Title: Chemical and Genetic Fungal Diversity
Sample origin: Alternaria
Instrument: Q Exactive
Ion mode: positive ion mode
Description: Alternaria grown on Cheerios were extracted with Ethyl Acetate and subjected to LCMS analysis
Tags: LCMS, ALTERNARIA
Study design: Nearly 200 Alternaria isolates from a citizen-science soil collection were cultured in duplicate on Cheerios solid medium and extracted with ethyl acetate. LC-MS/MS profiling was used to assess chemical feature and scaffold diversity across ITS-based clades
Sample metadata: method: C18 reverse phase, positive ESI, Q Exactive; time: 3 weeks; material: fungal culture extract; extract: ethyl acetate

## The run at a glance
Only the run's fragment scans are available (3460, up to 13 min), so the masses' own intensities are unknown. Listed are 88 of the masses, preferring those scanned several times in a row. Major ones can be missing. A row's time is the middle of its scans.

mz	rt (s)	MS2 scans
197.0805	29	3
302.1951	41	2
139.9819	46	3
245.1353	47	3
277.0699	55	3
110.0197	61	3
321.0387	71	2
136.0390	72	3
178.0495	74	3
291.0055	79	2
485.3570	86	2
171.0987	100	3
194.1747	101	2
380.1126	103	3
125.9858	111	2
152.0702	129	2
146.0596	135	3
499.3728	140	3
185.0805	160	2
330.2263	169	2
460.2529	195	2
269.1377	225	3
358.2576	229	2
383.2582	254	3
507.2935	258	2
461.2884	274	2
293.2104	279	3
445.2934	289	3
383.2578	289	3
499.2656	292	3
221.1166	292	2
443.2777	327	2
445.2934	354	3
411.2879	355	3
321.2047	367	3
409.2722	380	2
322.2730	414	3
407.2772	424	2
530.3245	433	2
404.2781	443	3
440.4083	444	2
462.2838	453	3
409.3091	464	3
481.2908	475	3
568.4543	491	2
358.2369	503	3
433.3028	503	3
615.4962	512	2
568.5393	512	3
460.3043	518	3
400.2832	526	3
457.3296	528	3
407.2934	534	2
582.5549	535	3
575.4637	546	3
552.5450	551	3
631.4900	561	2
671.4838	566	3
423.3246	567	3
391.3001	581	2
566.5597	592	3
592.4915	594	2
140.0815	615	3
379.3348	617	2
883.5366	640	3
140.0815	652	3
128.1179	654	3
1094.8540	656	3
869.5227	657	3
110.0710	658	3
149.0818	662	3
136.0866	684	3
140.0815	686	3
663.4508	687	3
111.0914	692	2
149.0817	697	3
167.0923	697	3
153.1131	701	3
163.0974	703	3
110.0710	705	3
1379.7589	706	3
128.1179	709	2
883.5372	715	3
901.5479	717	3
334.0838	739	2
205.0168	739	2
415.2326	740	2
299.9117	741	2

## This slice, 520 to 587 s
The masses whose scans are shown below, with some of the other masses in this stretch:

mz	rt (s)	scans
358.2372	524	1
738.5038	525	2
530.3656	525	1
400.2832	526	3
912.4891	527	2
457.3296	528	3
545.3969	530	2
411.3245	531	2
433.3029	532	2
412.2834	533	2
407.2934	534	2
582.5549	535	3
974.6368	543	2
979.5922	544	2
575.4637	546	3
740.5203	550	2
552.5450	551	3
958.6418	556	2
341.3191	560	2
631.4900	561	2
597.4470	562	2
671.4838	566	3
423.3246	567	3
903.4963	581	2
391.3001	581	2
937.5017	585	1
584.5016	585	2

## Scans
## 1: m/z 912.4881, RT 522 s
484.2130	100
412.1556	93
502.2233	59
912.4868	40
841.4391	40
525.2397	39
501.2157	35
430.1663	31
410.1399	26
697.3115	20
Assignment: No annotation.

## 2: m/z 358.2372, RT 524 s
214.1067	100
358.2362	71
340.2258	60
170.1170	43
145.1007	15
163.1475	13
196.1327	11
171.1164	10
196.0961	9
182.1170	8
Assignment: Mass differences fit H2O to 340.2258. Low-mass fragments fit 171.1164 C13H15+, 170.1170 C9H16NO2+, 163.1475 C12H19+, 145.1007 C11H13+.

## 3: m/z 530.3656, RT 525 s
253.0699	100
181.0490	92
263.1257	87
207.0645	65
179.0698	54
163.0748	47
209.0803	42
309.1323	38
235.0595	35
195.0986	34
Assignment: Best ion formula, uncertain: C28H52NO8+.
Peaks: 163.0748: C10H11O2+; 179.0698: C10H11O3+; 181.0490: C9H9O4+; 207.0645: C11H11O4+; 209.0803: C11H13O4+; 235.0595: C12H11O5+; 253.0699: C12H13O6+

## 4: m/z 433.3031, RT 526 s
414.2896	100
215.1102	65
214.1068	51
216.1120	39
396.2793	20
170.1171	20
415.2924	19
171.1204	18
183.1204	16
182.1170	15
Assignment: Low-mass fragments fit 170.1171 C9H16NO2+.

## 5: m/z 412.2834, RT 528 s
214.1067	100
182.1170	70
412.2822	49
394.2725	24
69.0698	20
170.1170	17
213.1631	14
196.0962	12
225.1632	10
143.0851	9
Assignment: Composition C26H38NO3+; not identified further.
Peaks: 69.0698: C5H9+; 143.0851: C11H11+; 170.1170: C9H16NO2+; 182.1170: C10H16NO2+; 196.0962: C10H14NO3+; 213.1631: C16H21+; 225.1632: C17H21+; 394.2725: C26H36NO2+ loss of H2O; 412.2822: C26H38NO3+ precursor

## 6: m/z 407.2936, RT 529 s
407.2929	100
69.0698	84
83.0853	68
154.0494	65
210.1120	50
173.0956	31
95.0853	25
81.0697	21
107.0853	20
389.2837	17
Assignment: Ion C28H39O2+, likely [M+H]+ of C28H38O2; structure open. A better scan would help confirm this.
Peaks: 69.0698: C5H9+; 81.0697: C6H9+; 83.0853: C6H11+; 95.0853: C7H11+; 107.0853: C8H11+; 173.0956: C12H13O+; 389.2837: C28H37O+ loss of H2O; 407.2929: C28H39O2+ precursor

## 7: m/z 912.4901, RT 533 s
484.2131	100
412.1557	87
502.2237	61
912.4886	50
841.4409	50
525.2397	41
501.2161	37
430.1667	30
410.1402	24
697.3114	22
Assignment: No confident match or formula.

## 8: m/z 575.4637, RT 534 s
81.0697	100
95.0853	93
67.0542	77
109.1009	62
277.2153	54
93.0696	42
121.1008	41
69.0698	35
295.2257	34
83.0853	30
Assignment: Best ion formula, uncertain: C36H63O5+.
Peaks: 67.0542: C5H7+; 69.0698: C5H9+; 81.0697: C6H9+; 83.0853: C6H11+; 93.0696: C7H9+; 95.0853: C7H11+; 109.1009: C8H13+; 277.2153: C18H29O2+; 295.2257: C18H31O3+

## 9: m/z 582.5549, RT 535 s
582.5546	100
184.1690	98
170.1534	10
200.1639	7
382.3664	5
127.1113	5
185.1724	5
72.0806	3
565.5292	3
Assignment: Best ion formula, uncertain: C35H72N3O3+. A better scan would help confirm this.
Peaks: 127.1113: C8H15O+; 170.1534: C10H20NO+; 184.1690: C11H22NO+; 200.1639: C11H22NO2+; 382.3664: C24H48NO2+; 582.5546: C35H72N3O3+ precursor

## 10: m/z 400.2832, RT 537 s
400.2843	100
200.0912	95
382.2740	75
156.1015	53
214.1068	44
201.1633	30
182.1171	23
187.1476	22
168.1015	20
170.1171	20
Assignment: Ion C25H38NO3+, likely [M+H]+ of C25H37NO3; structure open.
Possible structures for C25H37NO3 [M+H]+ (probability): CC=C(C)C1C(C)=CC2CCCC(C)C2C1C(=O)C1=C(O)C(C(C)C)N(C)C1=O: 0.42; CC=C(C)C1C(C)=CC2CCCC(C)C2C1C(O)=C1C(=O)NC(C(C)CC)C1=O (in silico): 0.04; something else: 0.54
Peaks: 156.1015: C8H14NO2+; 168.1015: C9H14NO2+; 170.1171: C9H16NO2+; 182.1171: C10H16NO2+; 187.1476: C14H19+; 201.1633: C15H21+; 382.2740: C25H36NO2+ loss of H2O; 400.2843: C25H38NO3+ precursor

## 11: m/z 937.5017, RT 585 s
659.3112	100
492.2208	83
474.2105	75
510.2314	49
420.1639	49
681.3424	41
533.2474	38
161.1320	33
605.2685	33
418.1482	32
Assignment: Low-mass fragments fit 161.1320 C12H17+.

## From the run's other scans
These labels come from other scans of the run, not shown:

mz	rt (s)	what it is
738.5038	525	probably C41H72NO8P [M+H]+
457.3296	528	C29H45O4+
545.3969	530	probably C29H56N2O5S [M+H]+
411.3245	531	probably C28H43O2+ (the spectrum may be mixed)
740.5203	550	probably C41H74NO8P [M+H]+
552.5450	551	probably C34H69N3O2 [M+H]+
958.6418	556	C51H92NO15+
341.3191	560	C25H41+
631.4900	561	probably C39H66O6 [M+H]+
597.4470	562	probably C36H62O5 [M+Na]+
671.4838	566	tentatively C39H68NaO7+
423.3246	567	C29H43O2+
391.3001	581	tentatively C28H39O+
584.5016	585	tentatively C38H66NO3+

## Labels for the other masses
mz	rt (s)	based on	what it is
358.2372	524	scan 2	no label
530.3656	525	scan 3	tentatively C28H52NO8+
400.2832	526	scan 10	probably C25H37NO3 [M+H]+
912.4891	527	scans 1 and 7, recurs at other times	no label (perhaps background, or a peak's tail)
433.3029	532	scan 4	no label
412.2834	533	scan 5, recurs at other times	C26H38NO3+ (perhaps background, or a peak's tail)
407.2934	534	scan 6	probably C28H38O2 [M+H]+
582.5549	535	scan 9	tentatively C35H72N3O3+
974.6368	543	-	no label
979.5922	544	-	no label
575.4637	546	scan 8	tentatively C36H63O5+
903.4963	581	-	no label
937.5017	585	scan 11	no label